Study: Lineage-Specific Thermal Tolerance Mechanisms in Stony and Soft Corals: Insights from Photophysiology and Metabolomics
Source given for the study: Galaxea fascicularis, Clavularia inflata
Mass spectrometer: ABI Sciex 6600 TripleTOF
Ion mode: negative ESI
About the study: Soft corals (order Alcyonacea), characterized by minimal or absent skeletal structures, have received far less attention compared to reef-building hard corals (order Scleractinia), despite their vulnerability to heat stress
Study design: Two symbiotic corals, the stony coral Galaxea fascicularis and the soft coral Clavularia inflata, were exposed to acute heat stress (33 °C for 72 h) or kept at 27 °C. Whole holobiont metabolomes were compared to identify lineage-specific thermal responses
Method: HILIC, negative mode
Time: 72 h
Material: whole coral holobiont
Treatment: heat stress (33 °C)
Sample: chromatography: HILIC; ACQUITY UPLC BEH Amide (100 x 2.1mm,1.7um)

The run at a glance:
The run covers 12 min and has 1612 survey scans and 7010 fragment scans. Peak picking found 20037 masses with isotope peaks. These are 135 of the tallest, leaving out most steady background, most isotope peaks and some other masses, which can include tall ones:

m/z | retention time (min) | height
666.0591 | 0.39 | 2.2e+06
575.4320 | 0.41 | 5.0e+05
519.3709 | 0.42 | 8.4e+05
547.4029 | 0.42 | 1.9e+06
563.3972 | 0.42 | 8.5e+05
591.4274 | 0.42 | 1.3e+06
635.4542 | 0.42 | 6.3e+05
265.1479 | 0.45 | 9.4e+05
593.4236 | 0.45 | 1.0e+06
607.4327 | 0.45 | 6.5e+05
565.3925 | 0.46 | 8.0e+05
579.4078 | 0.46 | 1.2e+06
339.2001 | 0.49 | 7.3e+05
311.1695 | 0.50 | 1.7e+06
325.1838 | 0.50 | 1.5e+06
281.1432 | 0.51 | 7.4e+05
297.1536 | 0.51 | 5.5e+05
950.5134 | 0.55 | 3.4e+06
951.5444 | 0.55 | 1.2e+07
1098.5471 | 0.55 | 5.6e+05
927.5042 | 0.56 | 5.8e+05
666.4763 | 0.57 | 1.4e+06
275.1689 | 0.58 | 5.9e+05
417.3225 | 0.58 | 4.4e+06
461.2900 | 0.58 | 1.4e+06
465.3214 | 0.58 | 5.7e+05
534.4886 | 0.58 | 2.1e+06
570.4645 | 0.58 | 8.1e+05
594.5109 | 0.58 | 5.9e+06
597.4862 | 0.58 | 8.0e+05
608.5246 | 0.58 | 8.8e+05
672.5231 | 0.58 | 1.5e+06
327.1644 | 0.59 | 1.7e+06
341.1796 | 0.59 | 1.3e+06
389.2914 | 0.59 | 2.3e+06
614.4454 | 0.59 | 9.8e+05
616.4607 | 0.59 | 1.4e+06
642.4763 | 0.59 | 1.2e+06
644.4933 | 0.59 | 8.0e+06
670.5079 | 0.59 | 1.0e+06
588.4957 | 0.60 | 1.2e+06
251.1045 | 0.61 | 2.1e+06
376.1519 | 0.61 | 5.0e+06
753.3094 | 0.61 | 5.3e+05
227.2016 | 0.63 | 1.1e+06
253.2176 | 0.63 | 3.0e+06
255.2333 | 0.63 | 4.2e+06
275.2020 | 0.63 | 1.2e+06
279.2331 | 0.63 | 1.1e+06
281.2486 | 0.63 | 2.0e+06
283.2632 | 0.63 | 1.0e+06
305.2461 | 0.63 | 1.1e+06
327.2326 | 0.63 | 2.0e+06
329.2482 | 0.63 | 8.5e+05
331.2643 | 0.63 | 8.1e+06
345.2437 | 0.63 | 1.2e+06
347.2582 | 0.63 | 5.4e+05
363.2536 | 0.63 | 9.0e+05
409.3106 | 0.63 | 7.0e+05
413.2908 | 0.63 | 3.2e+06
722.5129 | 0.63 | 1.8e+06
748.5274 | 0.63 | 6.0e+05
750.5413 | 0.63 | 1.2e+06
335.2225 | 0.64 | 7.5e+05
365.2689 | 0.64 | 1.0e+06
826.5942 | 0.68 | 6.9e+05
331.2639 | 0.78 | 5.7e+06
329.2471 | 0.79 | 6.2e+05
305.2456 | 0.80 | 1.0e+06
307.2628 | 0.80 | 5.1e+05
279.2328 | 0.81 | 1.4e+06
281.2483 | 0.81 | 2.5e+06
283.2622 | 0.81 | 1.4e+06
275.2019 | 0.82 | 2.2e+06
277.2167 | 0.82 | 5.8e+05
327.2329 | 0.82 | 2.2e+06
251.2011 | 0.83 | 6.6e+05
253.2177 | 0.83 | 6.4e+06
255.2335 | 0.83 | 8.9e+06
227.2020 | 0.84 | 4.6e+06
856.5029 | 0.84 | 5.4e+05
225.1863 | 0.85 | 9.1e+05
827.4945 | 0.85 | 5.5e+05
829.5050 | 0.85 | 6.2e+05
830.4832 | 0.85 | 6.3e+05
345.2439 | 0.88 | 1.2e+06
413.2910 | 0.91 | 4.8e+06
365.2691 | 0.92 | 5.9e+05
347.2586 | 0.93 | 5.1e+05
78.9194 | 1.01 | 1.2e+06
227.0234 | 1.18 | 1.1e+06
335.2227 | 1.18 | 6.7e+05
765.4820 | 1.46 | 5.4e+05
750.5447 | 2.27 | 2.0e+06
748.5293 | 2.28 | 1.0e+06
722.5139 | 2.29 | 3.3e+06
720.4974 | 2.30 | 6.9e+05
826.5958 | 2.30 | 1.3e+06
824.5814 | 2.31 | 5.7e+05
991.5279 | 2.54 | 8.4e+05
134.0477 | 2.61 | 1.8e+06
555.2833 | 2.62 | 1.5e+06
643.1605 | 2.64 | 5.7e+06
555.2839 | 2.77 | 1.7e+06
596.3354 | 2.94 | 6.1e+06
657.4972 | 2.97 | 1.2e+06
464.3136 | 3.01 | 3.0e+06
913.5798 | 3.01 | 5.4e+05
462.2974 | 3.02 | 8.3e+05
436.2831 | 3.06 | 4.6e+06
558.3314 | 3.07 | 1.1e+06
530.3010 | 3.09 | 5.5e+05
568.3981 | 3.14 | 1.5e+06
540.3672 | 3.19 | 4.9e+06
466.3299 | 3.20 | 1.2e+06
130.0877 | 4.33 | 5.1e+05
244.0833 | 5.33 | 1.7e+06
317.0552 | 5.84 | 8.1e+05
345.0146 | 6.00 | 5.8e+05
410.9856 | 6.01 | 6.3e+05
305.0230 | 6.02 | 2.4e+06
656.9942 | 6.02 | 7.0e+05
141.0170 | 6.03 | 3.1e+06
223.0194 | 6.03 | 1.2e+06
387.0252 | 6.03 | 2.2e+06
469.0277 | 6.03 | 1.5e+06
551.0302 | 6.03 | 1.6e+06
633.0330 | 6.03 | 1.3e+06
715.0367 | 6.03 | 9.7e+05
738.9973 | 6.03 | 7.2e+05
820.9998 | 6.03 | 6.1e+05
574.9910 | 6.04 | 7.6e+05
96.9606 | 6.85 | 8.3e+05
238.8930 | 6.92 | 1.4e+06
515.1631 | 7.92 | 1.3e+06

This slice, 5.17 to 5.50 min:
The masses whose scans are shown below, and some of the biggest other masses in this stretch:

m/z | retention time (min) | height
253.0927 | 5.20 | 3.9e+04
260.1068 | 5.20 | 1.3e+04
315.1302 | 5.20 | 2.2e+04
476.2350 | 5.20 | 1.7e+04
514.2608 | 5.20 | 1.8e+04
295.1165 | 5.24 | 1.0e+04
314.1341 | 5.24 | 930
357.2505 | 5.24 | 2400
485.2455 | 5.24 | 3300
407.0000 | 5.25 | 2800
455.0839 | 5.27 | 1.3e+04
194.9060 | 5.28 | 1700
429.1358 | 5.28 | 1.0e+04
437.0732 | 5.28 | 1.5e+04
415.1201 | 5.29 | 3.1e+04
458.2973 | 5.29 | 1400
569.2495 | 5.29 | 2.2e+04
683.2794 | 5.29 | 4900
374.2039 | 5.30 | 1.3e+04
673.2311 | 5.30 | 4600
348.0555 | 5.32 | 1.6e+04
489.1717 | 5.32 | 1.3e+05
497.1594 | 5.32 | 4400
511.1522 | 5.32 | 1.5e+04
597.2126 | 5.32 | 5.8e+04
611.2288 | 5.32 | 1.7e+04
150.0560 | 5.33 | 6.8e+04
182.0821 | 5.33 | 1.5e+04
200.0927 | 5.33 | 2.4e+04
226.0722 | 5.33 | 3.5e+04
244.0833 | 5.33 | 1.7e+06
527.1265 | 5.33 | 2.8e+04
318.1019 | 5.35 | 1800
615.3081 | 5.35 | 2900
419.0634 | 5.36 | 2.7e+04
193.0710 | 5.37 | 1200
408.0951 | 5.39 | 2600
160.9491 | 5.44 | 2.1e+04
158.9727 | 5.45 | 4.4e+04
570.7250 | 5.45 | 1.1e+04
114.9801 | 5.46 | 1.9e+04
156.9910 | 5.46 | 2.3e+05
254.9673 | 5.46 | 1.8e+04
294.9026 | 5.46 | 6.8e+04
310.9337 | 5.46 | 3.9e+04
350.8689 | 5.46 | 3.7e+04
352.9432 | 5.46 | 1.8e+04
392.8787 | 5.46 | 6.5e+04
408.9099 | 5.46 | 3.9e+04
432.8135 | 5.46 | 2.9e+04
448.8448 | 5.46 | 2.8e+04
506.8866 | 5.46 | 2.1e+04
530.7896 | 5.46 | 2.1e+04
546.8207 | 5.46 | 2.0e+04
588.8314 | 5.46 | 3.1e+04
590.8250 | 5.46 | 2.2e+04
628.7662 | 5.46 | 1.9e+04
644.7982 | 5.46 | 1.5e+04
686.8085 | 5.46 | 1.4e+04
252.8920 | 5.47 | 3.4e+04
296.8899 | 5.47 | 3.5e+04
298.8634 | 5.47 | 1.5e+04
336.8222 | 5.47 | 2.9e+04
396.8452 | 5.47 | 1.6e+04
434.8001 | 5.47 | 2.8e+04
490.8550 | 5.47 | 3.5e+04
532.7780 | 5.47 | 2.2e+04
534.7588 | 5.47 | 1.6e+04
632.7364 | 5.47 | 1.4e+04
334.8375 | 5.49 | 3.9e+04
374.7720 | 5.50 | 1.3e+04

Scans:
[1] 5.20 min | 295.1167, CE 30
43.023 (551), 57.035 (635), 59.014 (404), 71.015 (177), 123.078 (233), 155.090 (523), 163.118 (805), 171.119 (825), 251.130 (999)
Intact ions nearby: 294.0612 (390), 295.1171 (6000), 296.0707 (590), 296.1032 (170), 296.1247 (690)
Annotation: Tentative composition C15H19O6-. This scan alone may not settle the call.

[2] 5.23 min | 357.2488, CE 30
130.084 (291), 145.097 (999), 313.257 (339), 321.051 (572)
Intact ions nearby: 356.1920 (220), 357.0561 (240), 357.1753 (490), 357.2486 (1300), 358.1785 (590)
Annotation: Tentative composition C17H33N4O4-. This scan alone may not settle the call.

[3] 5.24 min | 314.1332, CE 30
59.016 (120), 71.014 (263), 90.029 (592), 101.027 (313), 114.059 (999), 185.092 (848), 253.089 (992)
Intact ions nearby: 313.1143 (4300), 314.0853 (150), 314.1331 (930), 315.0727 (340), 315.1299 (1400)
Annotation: Neutral losses: C5H7NO3 to 185.092. Low-mass fragments fit 71.014 C3H3O2-. No formula scored well. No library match.

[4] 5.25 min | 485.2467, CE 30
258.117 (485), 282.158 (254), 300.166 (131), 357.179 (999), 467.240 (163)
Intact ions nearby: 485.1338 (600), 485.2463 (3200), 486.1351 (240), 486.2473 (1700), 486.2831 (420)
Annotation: Ranked ion formulas (unconfirmed): C27H37N2O4S- 0.10; C23H37N2O9- 0.09. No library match.

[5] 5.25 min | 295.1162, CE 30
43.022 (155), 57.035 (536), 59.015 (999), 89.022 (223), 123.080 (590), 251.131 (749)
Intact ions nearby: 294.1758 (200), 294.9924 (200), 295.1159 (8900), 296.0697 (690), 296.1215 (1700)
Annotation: Tentative composition C15H19O6-. This scan alone may not settle the call.

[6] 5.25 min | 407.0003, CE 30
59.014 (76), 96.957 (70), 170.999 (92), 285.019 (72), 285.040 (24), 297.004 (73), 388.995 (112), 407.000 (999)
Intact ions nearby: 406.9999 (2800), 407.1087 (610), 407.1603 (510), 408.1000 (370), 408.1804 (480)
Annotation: Tentative composition C16H11N2O7S2-. Estimated probability 0.47.
Peak formulas, by exact mass: 59.014: C2H3O2-; 170.999: C6H5NO3S-•; 285.040: C15H9O6-; 407.000: precursor

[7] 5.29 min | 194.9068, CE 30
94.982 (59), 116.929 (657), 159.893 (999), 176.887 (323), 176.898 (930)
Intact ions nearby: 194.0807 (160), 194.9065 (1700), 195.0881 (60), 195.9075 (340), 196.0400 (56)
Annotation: Likely inorganic or metal-containing ion. Estimated probability 0.80.

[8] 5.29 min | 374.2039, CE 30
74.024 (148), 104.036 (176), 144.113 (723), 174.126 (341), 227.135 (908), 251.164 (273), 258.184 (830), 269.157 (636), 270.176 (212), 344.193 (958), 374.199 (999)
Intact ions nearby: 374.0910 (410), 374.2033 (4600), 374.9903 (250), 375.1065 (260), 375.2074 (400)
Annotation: Neutral losses: CH2O to 344.193. Low-mass fragments fit 74.024 C2H4NO2-. No formula scored well. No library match.

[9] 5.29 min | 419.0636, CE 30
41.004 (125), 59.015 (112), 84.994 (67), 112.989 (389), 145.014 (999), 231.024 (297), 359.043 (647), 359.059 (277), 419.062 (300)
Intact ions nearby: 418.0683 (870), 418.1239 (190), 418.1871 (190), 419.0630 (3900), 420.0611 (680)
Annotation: Neutral losses: C2H4O2 to 359.043. Low-mass fragments fit 41.004 C2HO-. No formula scored well. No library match.

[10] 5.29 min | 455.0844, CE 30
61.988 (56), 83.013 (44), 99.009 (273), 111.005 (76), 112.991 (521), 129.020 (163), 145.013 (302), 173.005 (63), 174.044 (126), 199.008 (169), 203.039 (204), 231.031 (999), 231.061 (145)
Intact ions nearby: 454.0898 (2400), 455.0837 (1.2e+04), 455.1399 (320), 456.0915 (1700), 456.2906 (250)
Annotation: Low-mass fragments fit 129.020 C5H5O4-, 99.009 C4H3O3-. No formula scored well. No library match.

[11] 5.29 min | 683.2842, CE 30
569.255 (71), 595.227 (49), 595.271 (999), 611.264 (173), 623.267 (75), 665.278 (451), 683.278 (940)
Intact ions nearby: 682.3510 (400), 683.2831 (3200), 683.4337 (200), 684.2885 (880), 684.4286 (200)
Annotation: Neutral losses: H2O to 665.278. Ranked ion formulas (unconfirmed): C28H47N2O17- 0.11. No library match.

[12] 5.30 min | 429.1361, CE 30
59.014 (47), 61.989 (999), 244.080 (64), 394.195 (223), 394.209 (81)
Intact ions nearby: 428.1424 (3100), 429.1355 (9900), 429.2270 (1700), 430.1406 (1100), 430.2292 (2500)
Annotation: Ranked ion formulas (unconfirmed): C14H25N2O13- 0.12. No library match.

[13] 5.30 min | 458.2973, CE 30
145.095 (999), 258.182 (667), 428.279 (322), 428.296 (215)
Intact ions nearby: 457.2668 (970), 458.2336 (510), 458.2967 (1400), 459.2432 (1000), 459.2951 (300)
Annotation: Ion C21H40N5O6-, likely [M-H]- of C21H41N5O6; structure open.

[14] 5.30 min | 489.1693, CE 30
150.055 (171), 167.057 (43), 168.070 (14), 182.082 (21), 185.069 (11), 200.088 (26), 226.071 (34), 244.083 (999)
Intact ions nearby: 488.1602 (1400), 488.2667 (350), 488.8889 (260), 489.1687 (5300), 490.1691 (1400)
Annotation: Possibly a dimer of the ion at 244.083. Ranked ion formulas (unconfirmed): C24H29N2O7S- 0.15. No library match.

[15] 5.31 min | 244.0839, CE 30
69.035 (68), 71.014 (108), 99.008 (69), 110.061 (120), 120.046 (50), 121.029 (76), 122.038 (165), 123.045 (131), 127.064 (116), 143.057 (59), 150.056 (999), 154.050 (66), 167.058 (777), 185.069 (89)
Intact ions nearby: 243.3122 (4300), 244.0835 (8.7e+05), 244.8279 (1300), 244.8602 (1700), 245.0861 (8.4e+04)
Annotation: Ion C10H14NO6-, likely [M-H]- of C10H15NO6; structure open. Estimated probability 0.97.
Candidates for C10H15NO6 [M-H]-, with the chance of each: COC1CC2C(=O)NC(CO)(C(=O)O)C2(C)O1 7%; Mycosporine glycine, COC1=C(NCC(=O)O)CC(O)(CO)CC1=O 6%; none of these 87%
Peak formulas, by exact mass: 69.035: C4H5O-; 71.014: C3H3O2-; 110.061: C6H8NO-; 120.046: C7H6NO-; 121.029: C7H5O2-; 122.038: C7H6O2-•; 123.045: C7H7O2-; 150.056: C8H8NO2- (loss of C2H6O4); 154.050: C7H8NO3- (loss of C3H6O3); 167.058: C8H9NO3-•

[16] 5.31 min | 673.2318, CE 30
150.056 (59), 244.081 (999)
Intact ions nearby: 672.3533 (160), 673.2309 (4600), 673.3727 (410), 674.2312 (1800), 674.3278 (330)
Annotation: Tentative composition C25H41N2O19-. Estimated probability 0.80.
Peak formulas, by exact mass: 150.056: C8H8NO2-; 244.081: C10H14NO6-

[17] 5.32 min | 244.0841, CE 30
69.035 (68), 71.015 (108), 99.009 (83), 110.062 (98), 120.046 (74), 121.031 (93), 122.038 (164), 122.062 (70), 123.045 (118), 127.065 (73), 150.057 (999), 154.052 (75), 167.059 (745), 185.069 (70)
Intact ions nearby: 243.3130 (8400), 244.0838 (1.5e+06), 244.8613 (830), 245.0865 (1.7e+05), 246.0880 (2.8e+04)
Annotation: Ion C10H14NO6-, likely [M-H]- of C10H15NO6; structure open. Estimated probability 0.97.
Candidates for C10H15NO6 [M-H]-, with the chance of each: COC1CC2C(=O)NC(CO)(C(=O)O)C2(C)O1 7%; Mycosporine glycine, COC1=C(NCC(=O)O)CC(O)(CO)CC1=O 6%; none of these 87%
Peak formulas, by exact mass: 69.035: C4H5O-; 71.015: C3H3O2-; 99.009: C4H3O3-; 110.062: C6H8NO-; 120.046: C7H6NO-; 121.031: C7H5O2-; 122.038: C7H6O2-•; 122.062: C7H8NO-; 123.045: C7H7O2-; 150.057: C8H8NO2- (loss of C2H6O4); 154.052: C7H8NO3- (loss of C3H6O3); 167.059: C8H9NO3-•

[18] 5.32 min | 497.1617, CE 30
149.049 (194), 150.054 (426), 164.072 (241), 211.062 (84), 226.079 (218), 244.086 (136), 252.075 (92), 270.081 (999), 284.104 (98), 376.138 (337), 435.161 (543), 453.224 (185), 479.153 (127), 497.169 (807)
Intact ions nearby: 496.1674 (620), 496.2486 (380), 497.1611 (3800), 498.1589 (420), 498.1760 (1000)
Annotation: Neutral losses: H2O to 479.153. Ranked ion formulas (unconfirmed): C18H29N2O14- 0.12. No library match.

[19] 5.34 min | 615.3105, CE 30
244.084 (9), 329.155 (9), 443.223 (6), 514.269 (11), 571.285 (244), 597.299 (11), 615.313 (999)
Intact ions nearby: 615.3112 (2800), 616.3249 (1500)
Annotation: Ranked ion formulas (unconfirmed): C29H47N2O12- 0.24. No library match.

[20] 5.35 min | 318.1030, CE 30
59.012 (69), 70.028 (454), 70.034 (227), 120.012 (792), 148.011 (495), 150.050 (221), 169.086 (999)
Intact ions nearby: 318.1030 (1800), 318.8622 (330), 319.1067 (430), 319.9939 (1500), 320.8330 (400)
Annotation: No formula scored well. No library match.

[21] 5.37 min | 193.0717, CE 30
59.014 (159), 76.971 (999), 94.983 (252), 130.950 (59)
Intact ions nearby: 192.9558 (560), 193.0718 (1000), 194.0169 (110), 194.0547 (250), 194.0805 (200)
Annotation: Tentative composition C7H13O6-. Much of the strong signal is not assigned to this ion.

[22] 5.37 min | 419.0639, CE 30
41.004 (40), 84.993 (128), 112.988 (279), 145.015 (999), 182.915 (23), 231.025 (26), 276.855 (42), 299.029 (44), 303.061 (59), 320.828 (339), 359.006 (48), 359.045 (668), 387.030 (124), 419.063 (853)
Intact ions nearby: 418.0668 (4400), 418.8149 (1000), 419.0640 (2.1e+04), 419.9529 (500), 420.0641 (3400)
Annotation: Neutral losses: C2H4O2 to 359.045. Low-mass fragments fit 145.015 C5H5O5-. No formula scored well. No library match.

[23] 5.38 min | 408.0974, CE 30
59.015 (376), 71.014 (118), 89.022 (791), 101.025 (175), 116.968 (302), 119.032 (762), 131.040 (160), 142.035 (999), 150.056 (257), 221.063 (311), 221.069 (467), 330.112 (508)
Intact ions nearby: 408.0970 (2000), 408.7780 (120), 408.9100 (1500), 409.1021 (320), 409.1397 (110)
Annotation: Low-mass fragments fit 101.025 C4H5O3-, 71.014 C3H3O2-, 59.015 C2H3O2-. No formula scored well. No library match.

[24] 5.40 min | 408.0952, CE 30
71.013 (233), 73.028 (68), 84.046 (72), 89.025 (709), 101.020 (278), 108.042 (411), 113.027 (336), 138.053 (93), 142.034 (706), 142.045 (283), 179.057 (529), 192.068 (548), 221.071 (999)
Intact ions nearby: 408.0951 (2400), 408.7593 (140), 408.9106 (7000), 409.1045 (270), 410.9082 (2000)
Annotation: Low-mass fragments fit 89.025 C3H5O3-, 84.046 C4H6NO-, 73.028 C3H5O2-, 71.013 C3H3O2-. No formula scored well. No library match.

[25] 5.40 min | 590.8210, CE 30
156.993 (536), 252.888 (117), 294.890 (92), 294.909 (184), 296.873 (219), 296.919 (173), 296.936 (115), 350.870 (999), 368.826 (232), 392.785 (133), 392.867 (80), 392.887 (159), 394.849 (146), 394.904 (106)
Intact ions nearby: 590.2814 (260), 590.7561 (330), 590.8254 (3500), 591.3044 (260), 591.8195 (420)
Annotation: Likely inorganic or metal-containing ion. Estimated probability 0.80.

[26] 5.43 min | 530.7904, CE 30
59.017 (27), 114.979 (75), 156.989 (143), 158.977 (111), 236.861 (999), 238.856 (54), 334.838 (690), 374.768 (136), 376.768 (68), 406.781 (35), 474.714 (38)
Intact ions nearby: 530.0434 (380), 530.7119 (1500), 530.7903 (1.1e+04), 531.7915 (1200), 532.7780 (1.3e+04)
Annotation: Likely inorganic or metal-containing ion. Estimated probability 0.80.

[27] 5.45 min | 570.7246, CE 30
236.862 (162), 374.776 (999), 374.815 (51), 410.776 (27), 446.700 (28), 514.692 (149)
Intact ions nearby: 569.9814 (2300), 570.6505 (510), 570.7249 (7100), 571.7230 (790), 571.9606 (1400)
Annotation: Likely inorganic or metal-containing ion. Estimated probability 0.80.

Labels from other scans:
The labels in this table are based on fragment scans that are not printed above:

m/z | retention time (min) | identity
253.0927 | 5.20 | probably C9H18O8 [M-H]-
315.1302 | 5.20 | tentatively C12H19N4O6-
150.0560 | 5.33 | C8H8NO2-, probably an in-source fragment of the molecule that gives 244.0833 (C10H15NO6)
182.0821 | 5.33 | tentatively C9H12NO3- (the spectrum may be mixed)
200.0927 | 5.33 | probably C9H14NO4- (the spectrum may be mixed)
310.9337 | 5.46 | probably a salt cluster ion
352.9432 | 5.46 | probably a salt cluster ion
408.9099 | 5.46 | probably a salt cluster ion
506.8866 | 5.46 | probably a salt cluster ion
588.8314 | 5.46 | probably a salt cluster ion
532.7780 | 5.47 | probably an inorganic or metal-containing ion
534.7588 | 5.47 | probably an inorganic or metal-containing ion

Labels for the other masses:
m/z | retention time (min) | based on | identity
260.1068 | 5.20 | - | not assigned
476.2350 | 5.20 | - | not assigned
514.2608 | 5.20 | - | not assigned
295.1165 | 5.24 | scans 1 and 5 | tentatively C15H19O6-
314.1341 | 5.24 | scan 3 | not assigned
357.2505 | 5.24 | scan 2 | tentatively C17H33N4O4-
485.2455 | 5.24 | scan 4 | not assigned
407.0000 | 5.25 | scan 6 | tentatively C16H11N2O7S2-
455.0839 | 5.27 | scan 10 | not assigned
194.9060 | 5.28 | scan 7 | probably an inorganic or metal-containing ion
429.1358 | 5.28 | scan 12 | not assigned
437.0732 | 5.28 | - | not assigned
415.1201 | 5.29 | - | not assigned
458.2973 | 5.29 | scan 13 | probably C21H41N5O6 [M-H]-
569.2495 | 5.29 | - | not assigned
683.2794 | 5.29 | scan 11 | not assigned
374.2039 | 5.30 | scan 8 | not assigned
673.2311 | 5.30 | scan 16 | tentatively C25H41N2O19-
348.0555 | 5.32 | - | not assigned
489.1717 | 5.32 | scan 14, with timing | probably [2M-H]- of the molecule that gives 244.0833 (C10H15NO6)
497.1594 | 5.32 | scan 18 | not assigned
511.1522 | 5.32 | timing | probably [2M+Na-2H]- of the molecule that gives 244.0833 (C10H15NO6)
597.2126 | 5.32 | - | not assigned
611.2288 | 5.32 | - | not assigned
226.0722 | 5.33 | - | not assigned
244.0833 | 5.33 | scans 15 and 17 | probably C10H15NO6 [M-H]-
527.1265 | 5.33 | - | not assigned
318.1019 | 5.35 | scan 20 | not assigned
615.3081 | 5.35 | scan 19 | not assigned
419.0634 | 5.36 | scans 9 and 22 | not assigned
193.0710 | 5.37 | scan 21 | tentatively C7H13O6- (the spectrum may be mixed)
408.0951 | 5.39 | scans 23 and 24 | not assigned
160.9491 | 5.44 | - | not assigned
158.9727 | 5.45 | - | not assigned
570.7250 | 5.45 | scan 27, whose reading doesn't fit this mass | not assigned
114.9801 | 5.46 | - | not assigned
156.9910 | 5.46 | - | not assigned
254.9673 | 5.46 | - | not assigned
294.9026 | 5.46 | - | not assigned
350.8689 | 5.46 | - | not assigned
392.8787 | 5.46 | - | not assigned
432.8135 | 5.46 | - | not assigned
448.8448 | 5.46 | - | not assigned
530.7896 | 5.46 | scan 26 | probably an inorganic or metal-containing ion
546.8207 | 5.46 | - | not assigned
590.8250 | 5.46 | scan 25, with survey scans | probably an isotope peak of 588.8314
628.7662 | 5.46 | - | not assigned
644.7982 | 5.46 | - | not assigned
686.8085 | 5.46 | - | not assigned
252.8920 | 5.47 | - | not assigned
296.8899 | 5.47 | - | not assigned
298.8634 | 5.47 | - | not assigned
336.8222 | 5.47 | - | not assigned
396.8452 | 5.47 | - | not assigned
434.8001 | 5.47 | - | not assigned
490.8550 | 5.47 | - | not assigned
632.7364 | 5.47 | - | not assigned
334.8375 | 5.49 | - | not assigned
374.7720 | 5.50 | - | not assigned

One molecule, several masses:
- At 5.33 min, 4 masses probably come from one molecule, C10H15NO6: 244.0833 [M-H]-, 489.1717 [2M-H]-, 511.1522 [2M+Na-2H]- and 150.0560 fragment.